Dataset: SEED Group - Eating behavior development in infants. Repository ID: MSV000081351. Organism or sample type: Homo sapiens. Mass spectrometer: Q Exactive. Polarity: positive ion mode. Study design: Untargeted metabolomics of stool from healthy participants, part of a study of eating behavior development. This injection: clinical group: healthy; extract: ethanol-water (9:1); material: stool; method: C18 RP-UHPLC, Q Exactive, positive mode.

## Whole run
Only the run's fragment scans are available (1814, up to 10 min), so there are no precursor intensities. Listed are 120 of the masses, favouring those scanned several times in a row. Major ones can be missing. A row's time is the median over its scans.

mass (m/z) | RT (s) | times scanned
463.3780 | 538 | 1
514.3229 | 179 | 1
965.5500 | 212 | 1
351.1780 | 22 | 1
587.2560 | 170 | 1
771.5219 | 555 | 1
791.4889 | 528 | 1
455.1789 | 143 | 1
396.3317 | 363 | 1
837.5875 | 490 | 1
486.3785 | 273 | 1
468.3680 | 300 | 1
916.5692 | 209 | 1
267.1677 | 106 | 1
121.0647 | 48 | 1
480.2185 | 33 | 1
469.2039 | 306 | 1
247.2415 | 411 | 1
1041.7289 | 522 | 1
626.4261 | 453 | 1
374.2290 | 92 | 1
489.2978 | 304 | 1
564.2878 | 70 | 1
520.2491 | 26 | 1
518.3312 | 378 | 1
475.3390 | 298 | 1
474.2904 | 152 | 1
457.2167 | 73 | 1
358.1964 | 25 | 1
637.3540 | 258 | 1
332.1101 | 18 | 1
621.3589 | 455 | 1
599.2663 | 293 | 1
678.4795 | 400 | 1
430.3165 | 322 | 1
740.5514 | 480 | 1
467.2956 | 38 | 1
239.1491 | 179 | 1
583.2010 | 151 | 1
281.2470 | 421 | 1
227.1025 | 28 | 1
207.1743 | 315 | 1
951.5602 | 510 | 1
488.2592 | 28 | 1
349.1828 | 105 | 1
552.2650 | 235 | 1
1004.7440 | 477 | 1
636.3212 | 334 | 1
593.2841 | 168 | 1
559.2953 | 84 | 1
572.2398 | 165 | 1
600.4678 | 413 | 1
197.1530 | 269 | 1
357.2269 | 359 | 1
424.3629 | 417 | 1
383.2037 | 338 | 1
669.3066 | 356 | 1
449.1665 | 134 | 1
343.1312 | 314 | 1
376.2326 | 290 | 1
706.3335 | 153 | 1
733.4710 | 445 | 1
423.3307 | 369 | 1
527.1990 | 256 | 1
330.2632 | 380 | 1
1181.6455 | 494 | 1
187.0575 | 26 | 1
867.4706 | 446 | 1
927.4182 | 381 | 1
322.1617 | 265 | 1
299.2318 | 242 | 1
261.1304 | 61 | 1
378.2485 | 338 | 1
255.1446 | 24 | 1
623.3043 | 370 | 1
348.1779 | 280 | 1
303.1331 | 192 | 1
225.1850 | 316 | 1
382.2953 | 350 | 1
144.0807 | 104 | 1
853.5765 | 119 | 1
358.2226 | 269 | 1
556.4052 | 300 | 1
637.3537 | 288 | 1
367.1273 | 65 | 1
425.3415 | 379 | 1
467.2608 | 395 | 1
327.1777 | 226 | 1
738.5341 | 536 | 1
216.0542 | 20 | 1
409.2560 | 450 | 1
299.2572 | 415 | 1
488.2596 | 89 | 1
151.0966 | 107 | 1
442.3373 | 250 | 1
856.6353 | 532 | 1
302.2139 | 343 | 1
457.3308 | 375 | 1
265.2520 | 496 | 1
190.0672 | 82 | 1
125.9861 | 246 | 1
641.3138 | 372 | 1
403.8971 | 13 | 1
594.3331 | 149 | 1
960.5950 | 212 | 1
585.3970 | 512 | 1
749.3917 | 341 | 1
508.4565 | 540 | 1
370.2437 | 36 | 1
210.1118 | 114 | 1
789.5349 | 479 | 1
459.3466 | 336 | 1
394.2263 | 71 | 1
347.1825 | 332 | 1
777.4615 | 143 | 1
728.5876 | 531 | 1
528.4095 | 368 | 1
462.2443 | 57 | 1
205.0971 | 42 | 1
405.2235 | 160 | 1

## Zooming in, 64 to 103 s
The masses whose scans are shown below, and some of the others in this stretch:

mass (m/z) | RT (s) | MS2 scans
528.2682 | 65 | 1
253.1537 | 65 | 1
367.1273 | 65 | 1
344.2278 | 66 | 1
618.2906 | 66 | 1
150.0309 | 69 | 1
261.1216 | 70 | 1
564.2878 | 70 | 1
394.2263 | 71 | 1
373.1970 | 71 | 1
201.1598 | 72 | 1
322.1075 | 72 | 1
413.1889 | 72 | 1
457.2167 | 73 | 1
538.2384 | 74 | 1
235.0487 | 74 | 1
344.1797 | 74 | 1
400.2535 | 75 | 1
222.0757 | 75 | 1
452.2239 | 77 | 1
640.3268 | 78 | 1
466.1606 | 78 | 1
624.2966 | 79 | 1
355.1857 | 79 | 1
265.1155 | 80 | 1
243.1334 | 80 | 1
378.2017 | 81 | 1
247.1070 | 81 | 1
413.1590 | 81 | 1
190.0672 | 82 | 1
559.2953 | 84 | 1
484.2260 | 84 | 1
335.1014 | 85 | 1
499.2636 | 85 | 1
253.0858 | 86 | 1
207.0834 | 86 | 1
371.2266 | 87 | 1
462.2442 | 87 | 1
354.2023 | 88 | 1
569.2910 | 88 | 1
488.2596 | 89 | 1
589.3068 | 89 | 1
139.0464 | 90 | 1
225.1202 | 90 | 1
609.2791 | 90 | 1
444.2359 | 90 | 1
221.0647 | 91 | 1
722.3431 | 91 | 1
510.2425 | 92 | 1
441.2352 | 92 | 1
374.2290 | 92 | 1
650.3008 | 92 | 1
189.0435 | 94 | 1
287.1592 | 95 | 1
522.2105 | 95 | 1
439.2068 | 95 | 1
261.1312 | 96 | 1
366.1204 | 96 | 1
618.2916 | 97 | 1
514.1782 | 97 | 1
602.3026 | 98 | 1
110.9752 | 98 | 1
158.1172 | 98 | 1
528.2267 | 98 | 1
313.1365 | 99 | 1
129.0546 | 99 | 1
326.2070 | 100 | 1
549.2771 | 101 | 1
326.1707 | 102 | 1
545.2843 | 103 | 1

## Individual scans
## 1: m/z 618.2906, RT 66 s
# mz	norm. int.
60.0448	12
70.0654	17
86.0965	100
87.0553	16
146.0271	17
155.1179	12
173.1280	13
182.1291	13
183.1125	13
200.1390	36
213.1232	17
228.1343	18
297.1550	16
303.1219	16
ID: Small ions: 155.1179 C8H15N2O+, 87.0553 C3H7N2O+, 86.0965 C5H12N+, 70.0654 C4H8N+, 60.0448 C2H6NO+. No confident formula. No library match.

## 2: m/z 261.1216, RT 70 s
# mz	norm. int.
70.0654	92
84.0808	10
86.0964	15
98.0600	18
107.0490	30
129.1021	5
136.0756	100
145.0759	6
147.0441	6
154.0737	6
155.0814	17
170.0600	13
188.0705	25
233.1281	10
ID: C14H16N2O3, [M+H]+: cyclo(tyrosyl-prolyl) or an isomer (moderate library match). N1=C(O)C2CCCN2C(=O)C1Cc1ccc(O)cc1.
Peaks: 70.0654 C4H8N+ loss of C10H9NO3 | 98.0600 C5H8NO+ loss of C9H9NO2 | 107.0490 C7H7O+ loss of C7H10N2O2 | 136.0756 C8H10NO+ loss of C6H7NO2 | 147.0441 C9H7O2+ loss of C5H10N2O | 155.0814 C7H11N2O2+ loss of C7H6O | 233.1281 C13H17N2O2+ loss of CO

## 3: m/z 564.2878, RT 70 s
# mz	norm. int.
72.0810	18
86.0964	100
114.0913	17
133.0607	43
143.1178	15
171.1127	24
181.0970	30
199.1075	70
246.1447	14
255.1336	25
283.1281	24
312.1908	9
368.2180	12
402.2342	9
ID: Ion C23H42N5O11+, likely [M+H]+ of C23H41N5O11; structure open.
Peaks: 72.0810 C4H10N+ | 86.0964 C5H12N+ | 114.0913 C6H12NO+ | 133.0607 C4H9N2O3+ | 143.1178 C7H15N2O+ | 171.1127 C8H15N2O2+ | 181.0970 C9H13N2O2+ | 199.1075 C9H15N2O3+ | 246.1447 C10H20N3O4+ | 255.1336 C12H19N2O4+ | 283.1281 C13H19N2O5+ | 312.1908 C15H26N3O4+ | 368.2180 C18H30N3O5+ loss of C5H12N2O6 | 402.2342 C17H32N5O6+ loss of C6H10O5

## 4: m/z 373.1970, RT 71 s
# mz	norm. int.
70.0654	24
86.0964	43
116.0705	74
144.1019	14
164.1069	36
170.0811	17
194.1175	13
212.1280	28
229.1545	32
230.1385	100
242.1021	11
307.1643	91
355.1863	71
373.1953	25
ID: Ion formula C17H29N2O7+; adduct and structure open.
Peaks: 70.0654 C4H8N+ | 86.0964 C5H12N+ | 116.0705 C5H10NO2+ | 144.1019 C7H14NO2+ | 164.1069 C10H14NO+ | 170.0811 C8H12NO3+ | 194.1175 C11H16NO2+ loss of C6H13NO5 | 212.1280 C11H18NO3+ loss of C6H11NO4 | 229.1545 C11H21N2O3+ loss of C6H8O4 | 230.1385 C11H20NO4+ loss of C6H9NO3 | 242.1021 C11H16NO5+ loss of C6H13NO2 | 307.1643 C16H23N2O4+ | 355.1863 C17H27N2O6+ loss of H2O | 373.1953 C17H29N2O7+ (precursor)

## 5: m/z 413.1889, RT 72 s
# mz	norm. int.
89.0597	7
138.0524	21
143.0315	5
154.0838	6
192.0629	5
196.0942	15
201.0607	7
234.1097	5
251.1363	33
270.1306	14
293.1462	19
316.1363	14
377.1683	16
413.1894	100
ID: Ion C17H30N2NaO8+, likely [M+Na]+ of C17H30N2O8; structure open. Likely class: Carboxylic acids and derivatives.
Peaks: 89.0597 C4H9O2+ | 138.0524 C5H9NNaO2+ | 143.0315 C4H8NaO4+ | 154.0838 C6H13NNaO2+ | 192.0629 C8H11NNaO3+ | 196.0942 C8H15NNaO3+ | 201.0607 C5H13O8+ | 234.1097 C11H17NNaO3+ loss of C6H13NO5 | 251.1363 C11H20N2NaO3+ loss of C6H10O5 | 270.1306 C11H21NNaO5+ loss of C6H9NO3 | 293.1462 C13H22N2NaO4+ loss of C4H8O4 | 316.1363 C12H23NNaO7+ loss of C5H7NO | 413.1894 C17H30N2NaO8+ (precursor)

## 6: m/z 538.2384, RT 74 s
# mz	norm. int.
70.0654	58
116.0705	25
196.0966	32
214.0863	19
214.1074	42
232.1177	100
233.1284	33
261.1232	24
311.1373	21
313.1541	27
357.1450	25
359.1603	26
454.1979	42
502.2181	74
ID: Ion C25H36N3O10+, likely [M+H]+ of C25H35N3O10; structure open.
Peaks: 70.0654 C4H8N+ | 116.0705 C5H10NO2+ | 196.0966 C10H14NO3+ | 214.0863 C13H12NO2+ | 214.1074 C10H16NO4+ | 232.1177 C10H18NO5+ | 233.1284 C13H17N2O2+ | 261.1232 C14H17N2O3+ | 311.1373 C18H19N2O3+ | 313.1541 C18H21N2O3+ | 357.1450 C19H21N2O5+ loss of C6H15NO5 | 359.1603 C19H23N2O5+ loss of C6H13NO5 | 454.1979 C24H28N3O6+ | 502.2181 C25H32N3O8+ loss of 2 H2O
Structure candidates for C25H35N3O10 [M+H]+, most likely first: O=C(CN1CCCC1C(=O)NC(Cc1ccc(O)cc1)C(=O)N1CCCC1C(=O)O)C(O)C(O)C(O)CO (in silico): 8% | O=C(CNC(Cc1ccc(O)cc1)C(=O)N1CCCC1C(=O)N1CCCC1C(=O)O)C(O)C(O)C(O)CO (in silico): 3% | not listed: 89%

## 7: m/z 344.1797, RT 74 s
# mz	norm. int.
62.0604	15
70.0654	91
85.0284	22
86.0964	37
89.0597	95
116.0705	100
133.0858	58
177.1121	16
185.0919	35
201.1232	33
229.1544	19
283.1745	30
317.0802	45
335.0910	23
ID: Ion C15H26N3O6+, likely [M+H]+ of C15H25N3O6; structure open.
Peaks: 62.0604 C2H8NO+ | 70.0654 C4H8N+ | 85.0284 C4H5O2+ | 86.0964 C5H12N+ | 89.0597 C4H9O2+ | 116.0705 C5H10NO2+ | 177.1121 C8H17O4+ loss of C7H9N3O2 | 185.0919 C8H13N2O3+ loss of C7H13NO3 | 201.1232 C9H17N2O3+ loss of C6H9NO3 | 229.1544 C11H21N2O3+ loss of C4H5NO3

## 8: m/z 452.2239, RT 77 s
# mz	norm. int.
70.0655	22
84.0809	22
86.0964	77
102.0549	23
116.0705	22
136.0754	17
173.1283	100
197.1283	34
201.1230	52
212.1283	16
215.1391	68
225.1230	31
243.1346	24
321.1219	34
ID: Ion C18H34N3O10+, likely [M+H]+ of C18H33N3O10; structure open.
Peaks: 70.0655 C4H8N+ | 84.0809 C5H10N+ | 86.0964 C5H12N+ | 102.0549 C4H8NO2+ | 116.0705 C5H10NO2+ | 136.0754 C8H10NO+ | 173.1283 C8H17N2O2+ | 197.1283 C10H17N2O2+ | 201.1230 C9H17N2O3+ | 212.1283 C11H18NO3+ | 215.1391 C10H19N2O3+ | 225.1230 C11H17N2O3+ | 243.1346 C11H19N2O4+ | 321.1219 C16H19NO6+•

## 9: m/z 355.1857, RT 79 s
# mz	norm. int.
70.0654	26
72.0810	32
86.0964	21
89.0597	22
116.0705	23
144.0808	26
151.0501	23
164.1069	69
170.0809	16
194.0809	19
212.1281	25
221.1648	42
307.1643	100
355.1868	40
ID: Ion formula C17H27N2O6+; adduct and structure open.
Peaks: 70.0654 C4H8N+ | 72.0810 C4H10N+ | 86.0964 C5H12N+ | 89.0597 C4H9O2+ | 116.0705 C5H10NO2+ | 144.0808 C10H10N+ | 151.0501 C7H7N2O2+ | 164.1069 C10H14NO+ loss of C7H13NO5 | 170.0809 C8H12NO3+ loss of C9H15NO3 | 194.0809 C10H12NO3+ loss of C7H15NO3 | 212.1281 C11H18NO3+ loss of C6H9NO3 | 221.1648 C13H21N2O+ loss of C4H6O5 | 307.1643 C16H23N2O4+ loss of CH4O2 | 355.1868 C17H27N2O6+ (precursor)
Structure candidates for C17H26N2O6 [M+H]+, most likely first: CC(CC(C)C(=O)N1CCCC1C(=O)O)C(=O)N1CCCC1C(=O)O: 20% | CC(C)CC1C(=O)N2CCCC2C2(O)OC(C(=O)O)(C(C)C)C(=O)N12: 6% | not listed: 74%

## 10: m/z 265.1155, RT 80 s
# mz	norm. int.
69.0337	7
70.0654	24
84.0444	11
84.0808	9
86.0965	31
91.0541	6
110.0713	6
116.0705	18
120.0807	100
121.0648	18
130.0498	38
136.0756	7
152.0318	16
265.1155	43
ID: Ion formula probably C11H18N2NaO4+. Another ion of the same compound would help confirm this.
Peaks: 69.0337 C4H5O+ loss of C7H13N2NaO3 | 70.0654 C4H8N+ loss of C7H10NNaO4 | 84.0444 C4H6NO+ loss of C7H12NNaO3 | 84.0808 C5H10N+ loss of C6H8NNaO4 | 86.0965 C5H12N+ loss of C6H6NNaO4 | 91.0541 C7H7+ loss of C4H11N2NaO4 | 116.0705 C5H10NO2+ loss of C6H8NNaO2 | 120.0807 C8H10N+ loss of C3H8NNaO4 | 121.0648 C8H9O+ loss of C3H9N2NaO3 | 130.0498 C5H8NO3+ loss of C6H10NNaO | 136.0756 C8H10NO+ loss of C3H8NNaO3 | 152.0318 C5H7NNaO3+ loss of C6H11NO | 265.1155 C11H18N2NaO4+ (precursor)

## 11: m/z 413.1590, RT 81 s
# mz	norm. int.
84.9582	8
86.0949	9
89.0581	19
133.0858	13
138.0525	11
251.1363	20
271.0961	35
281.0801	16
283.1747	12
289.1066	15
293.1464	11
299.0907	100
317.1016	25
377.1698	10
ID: Ion formula probably C23H25O7+.
Peaks: 271.0961 C16H15O4+ loss of C7H10O3 | 281.0801 C17H13O4+ loss of C6H12O3 | 289.1066 C16H17O5+ loss of C7H8O2 | 299.0907 C17H15O5+ loss of C6H10O2 | 317.1016 C17H17O6+ loss of C6H8O

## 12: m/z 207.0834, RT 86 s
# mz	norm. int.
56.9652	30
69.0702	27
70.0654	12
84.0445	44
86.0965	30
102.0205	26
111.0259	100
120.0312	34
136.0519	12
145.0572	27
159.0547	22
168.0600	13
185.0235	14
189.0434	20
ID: Small ions: 86.0965 C5H12N+, 84.0445 C4H6NO+, 69.0702 C5H9+. No confident formula. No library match.

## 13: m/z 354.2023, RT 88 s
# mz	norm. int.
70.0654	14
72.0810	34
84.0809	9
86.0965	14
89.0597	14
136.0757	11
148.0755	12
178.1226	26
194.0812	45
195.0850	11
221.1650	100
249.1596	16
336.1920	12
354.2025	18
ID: Ion formula probably C17H28N3O5+.
Peaks: 70.0654 C4H8N+ | 72.0810 C4H10N+ | 84.0809 C5H10N+ | 86.0965 C5H12N+ | 136.0757 C8H10NO+ | 148.0755 C9H10NO+ | 178.1226 C11H16NO+ loss of C6H12N2O4 | 194.0812 C10H12NO3+ loss of C7H16N2O2 | 221.1650 C13H21N2O+ loss of C4H7NO4 | 249.1596 C14H21N2O2+ loss of C3H7NO3 | 336.1920 C17H26N3O4+ loss of H2O | 354.2025 C17H28N3O5+ (precursor)

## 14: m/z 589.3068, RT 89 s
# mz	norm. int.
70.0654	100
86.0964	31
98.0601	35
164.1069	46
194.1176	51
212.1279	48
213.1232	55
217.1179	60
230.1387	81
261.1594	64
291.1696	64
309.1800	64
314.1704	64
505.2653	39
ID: Ion C26H45N4O11+, likely [M+H]+ of C26H44N4O11; structure open.
Peaks: 70.0654 C4H8N+ | 86.0964 C5H12N+ | 98.0601 C5H8NO+ | 164.1069 C10H14NO+ | 194.1176 C11H16NO2+ | 212.1279 C11H18NO3+ | 213.1232 C10H17N2O3+ | 217.1179 C9H17N2O4+ | 230.1387 C11H20NO4+ | 261.1594 C15H21N2O2+ | 291.1696 C16H23N2O3+ | 309.1800 C16H25N2O4+ | 314.1704 C14H24N3O5+

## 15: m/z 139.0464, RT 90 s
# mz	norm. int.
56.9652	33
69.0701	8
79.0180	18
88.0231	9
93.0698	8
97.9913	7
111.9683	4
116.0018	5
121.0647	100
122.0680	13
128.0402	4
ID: Small ions: 93.0698 C7H9+. No confident formula. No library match.

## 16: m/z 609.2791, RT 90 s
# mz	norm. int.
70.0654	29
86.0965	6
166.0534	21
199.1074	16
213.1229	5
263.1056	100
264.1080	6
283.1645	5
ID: Small ions: 86.0965 C5H12N+, 70.0654 C4H8N+. No confident formula. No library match.

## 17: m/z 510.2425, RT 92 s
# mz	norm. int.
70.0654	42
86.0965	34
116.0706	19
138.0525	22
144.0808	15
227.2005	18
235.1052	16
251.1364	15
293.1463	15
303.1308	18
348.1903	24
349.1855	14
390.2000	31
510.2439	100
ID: Ion C22H37N3NaO9+, likely [M+Na]+ of C22H37N3O9; structure open. Another ion of the same compound would help confirm this.
Peaks: 70.0654 C4H8N+ | 86.0965 C5H12N+ | 116.0706 C5H10NO2+ | 138.0525 C5H9NNaO2+ | 144.0808 C10H10N+ | 227.2005 C14H27O2+ | 235.1052 C10H16N2NaO3+ | 251.1364 C11H20N2NaO3+ | 293.1463 C13H22N2NaO4+ | 303.1308 C14H20N2NaO4+ | 348.1903 C16H27N3NaO4+ loss of C6H10O5 | 349.1855 C16H29O8+ loss of C6H8N3NaO | 390.2000 C18H29N3NaO5+ loss of C4H8O4 | 510.2439 C22H37N3NaO9+ (precursor)

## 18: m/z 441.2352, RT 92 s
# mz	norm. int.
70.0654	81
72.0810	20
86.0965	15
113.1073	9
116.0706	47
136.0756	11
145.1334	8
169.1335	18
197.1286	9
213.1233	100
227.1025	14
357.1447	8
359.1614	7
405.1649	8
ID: Ion C20H33N4O7+, likely [M+H]+ of C20H32N4O7; structure open.
Peaks: 70.0654 C4H8N+ | 72.0810 C4H10N+ | 86.0965 C5H12N+ | 113.1073 C6H13N2+ | 116.0706 C5H10NO2+ | 136.0756 C8H10NO+ | 145.1334 C7H17N2O+ | 169.1335 C9H17N2O+ | 197.1286 C10H17N2O2+ | 213.1233 C10H17N2O3+ | 227.1025 C10H15N2O4+ | 359.1614 C19H23N2O5+
Structure candidates for C20H32N4O7 [M+H]+, most likely first: CC(C)C(NC(=O)C1CCCN1)C(=O)NC(CCC(=O)O)C(=O)N1CCCC1C(=O)O (in silico): 11% | not listed: 89%

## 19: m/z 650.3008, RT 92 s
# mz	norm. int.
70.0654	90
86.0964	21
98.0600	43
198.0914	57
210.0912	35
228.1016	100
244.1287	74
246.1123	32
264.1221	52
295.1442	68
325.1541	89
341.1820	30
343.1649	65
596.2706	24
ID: Precursor loses 3 H2O to 596.2706. Small ions: 98.0600 C5H8NO+, 86.0964 C5H12N+, 70.0654 C4H8N+. No confident formula. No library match.

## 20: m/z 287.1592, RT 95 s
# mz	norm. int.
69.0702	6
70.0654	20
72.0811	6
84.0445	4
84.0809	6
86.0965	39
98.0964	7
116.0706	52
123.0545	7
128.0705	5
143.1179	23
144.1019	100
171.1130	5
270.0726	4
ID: Ion C13H23N2O5+, likely [M+H]+ of C13H22N2O5; structure open.
Peaks: 69.0702 C5H9+ | 70.0654 C4H8N+ | 72.0811 C4H10N+ | 84.0445 C4H6NO+ | 84.0809 C5H10N+ | 86.0965 C5H12N+ | 98.0964 C6H12N+ loss of C7H11NO5 | 116.0706 C5H10NO2+ loss of C8H13NO3 | 123.0545 C6H7N2O+ loss of C7H16O4 | 128.0705 C6H10NO2+ loss of C7H13NO3 | 143.1179 C7H15N2O+ loss of C6H8O4 | 144.1019 C7H14NO2+ loss of C6H9NO3 | 171.1130 C8H15N2O2+ loss of C5H8O3

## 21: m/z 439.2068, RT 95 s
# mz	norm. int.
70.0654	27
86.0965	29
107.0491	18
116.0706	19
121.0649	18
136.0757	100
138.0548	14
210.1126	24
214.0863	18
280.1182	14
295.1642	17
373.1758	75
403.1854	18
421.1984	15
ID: Precursor loses 2 H2O to 403.1854. Formula candidates: C21H31N2O8+ 0.76. The first would be C21H30N2O8 as [M+H]+. Under C21H31N2O8+: peaks explained: 421.1984 C21H29N2O7+, 403.1854 C21H27N2O6+, 373.1758 C20H25N2O5+, 295.1642 C15H23N2O4+, 280.1182 C14H18NO5+, 214.0863 C13H12NO2+, 210.1126 C11H16NO3+, 138.0548 C7H8NO2+, 136.0757 C8H10NO+, 121.0649 C8H9O+, 116.0706 C5H10NO2+, 107.0491 C7H7O+, 86.0965 C5H12N+, 70.0654 C4H8N+. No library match.

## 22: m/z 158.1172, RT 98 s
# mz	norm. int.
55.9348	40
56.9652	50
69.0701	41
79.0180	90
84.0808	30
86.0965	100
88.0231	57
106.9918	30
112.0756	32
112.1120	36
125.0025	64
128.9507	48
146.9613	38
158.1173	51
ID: Ion formula probably C8H16NO2+. Some main peaks are unassigned, so the spectrum may be mixed.

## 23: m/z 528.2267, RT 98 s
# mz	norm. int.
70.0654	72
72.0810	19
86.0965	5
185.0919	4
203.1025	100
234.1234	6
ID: Ion formula probably C22H34N5O10+.
Peaks: 70.0654 C4H8N+ | 72.0810 C4H10N+ | 86.0965 C5H12N+ | 185.0919 C8H13N2O3+ | 203.1025 C8H15N2O4+ | 234.1234 C12H16N3O2+

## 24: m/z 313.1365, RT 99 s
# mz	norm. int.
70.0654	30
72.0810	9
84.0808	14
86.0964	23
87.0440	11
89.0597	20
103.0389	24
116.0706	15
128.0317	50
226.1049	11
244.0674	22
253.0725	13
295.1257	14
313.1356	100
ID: Precursor loses H2O to 295.1257. Small ions: 116.0706 C5H10NO2+, 103.0389 C4H7O3+, 89.0597 C4H9O2+, 87.0440 C4H7O2+, 86.0964 C5H12N+, 84.0808 C5H10N+, 72.0810 C4H10N+, 70.0654 C4H8N+. Formula candidates: C12H22N2NaO6+ 0.29. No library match.

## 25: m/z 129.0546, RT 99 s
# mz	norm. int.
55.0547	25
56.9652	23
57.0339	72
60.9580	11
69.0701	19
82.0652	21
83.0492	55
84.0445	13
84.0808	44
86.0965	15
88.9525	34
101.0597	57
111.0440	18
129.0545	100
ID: Precursor loses H2O to 111.0440, CO to 101.0597, CH2O2 to 83.0492, C2H2O3 to 55.0547. Small ions: 111.0440 C6H7O2+, 101.0597 C5H9O2+, 84.0445 C4H6NO+, 83.0492 C5H7O+, 69.0701 C5H9+, 57.0339 C3H5O+, 55.0547 C4H7+. No confident formula. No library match.

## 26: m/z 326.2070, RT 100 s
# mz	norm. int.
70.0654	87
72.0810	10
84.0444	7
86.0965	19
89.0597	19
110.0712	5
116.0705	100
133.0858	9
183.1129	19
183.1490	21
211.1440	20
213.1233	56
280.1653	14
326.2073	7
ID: [M+H]+ of C16H27N3O4; a weak lead is Ile-Pro-Pro, CCC(C)C(N)C(=O)N1CCCC1C(=O)N1CCCC1C(=O)O or something close to it. Likely class: Polypeptides.
Peaks: 70.0654 C4H8N+ | 72.0810 C4H10N+ | 84.0444 C4H6NO+ | 86.0965 C5H12N+ | 110.0712 C5H8N3+ | 116.0705 C5H10NO2+ | 183.1129 C9H15N2O2+ loss of C7H13NO2 | 183.1490 C10H19N2O+ loss of C6H9NO3 | 211.1440 C11H19N2O2+ loss of C5H9NO2 | 213.1233 C10H17N2O3+ loss of C6H11NO | 280.1653 C14H22N3O3+ loss of C2H6O | 326.2073 C16H28N3O4+ (precursor)

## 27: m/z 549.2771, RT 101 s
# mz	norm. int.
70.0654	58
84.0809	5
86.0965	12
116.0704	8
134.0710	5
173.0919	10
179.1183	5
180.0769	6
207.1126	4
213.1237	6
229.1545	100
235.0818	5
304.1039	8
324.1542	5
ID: Small ions: 173.0919 C7H13N2O3+, 116.0704 C5H10NO2+, 86.0965 C5H12N+, 70.0654 C4H8N+. Formula candidates: C26H42N2NaO9+ 0.15; C23H41N4O11+ 0.12. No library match.

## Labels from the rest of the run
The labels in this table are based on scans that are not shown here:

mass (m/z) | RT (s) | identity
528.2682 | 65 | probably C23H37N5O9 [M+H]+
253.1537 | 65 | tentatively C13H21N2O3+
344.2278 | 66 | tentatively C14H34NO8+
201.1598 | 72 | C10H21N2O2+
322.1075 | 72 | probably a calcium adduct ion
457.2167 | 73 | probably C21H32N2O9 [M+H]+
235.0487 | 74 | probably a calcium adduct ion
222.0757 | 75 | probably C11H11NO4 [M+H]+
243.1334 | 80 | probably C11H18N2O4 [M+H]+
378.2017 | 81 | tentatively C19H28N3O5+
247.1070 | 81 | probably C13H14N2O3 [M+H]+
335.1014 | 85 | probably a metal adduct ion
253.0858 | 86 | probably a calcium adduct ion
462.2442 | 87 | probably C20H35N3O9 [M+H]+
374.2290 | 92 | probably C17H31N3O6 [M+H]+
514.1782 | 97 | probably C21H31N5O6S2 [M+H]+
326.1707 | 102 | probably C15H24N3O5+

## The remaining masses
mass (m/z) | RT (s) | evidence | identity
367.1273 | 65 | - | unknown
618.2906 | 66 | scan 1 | unknown
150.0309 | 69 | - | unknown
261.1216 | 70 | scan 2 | tentatively cyclo(tyrosyl-prolyl) or an isomer, C14H16N2O3 [M+H]+
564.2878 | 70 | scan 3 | probably C23H41N5O11 [M+H]+
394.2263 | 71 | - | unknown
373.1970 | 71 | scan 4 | C17H29N2O7+
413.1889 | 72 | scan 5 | probably C17H30N2O8 [M+Na]+
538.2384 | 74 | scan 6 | probably C25H35N3O10 [M+H]+
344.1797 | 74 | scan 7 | probably C15H25N3O6 [M+H]+
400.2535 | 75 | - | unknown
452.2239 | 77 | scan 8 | probably C18H33N3O10 [M+H]+
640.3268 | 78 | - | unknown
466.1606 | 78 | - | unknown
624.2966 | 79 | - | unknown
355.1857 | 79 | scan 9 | C17H27N2O6+
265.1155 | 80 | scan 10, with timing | probably [M+Na]+ of the molecule that gives 243.1334 (C11H18N2O4)
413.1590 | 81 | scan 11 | tentatively C23H25O7+
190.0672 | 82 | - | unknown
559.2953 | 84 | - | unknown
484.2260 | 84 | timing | probably [M+Na]+ of the molecule that gives 462.2442 (C20H35N3O9)
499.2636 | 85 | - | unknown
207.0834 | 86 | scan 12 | unknown
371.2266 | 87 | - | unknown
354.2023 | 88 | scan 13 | tentatively C17H28N3O5+
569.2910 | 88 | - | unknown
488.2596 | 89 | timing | probably [M+H]+ of the molecule that gives 510.2425 (C22H37N3O9)
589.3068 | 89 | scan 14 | probably C26H44N4O11 [M+H]+
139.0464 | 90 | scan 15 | unknown
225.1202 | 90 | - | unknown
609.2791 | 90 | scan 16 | unknown
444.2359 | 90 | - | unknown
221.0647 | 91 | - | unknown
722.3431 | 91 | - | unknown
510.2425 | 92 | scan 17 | probably C22H37N3O9 [M+Na]+
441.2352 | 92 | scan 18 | probably C20H32N4O7 [M+H]+
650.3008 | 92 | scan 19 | unknown
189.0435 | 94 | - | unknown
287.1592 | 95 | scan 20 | probably C13H22N2O5 [M+H]+
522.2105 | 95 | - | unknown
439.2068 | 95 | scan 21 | unknown
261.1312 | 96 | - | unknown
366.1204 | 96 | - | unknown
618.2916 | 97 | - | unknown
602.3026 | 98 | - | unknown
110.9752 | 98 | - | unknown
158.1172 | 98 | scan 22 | tentatively C8H16NO2+ (the spectrum may be mixed)
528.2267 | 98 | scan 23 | tentatively C22H34N5O10+
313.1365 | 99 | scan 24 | unknown
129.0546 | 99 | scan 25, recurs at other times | unknown (perhaps background, or a peak's tail)
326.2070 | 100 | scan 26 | tentatively Ile-Pro-Pro or an isomer, C16H27N3O4 [M+H]+
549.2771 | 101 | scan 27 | unknown
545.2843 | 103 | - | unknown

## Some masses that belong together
- At 80 s, 2 masses probably come from one molecule, C11H18N2O4: 243.1334 [M+H]+ and 265.1155 [M+Na]+.
- At 87 s, 2 masses probably come from one molecule, C20H35N3O9: 462.2442 [M+H]+ and 484.2260 [M+Na]+.
- At 92 s, 2 masses probably come from one molecule, C22H37N3O9: 510.2425 [M+Na]+ and 488.2596 [M+H]+.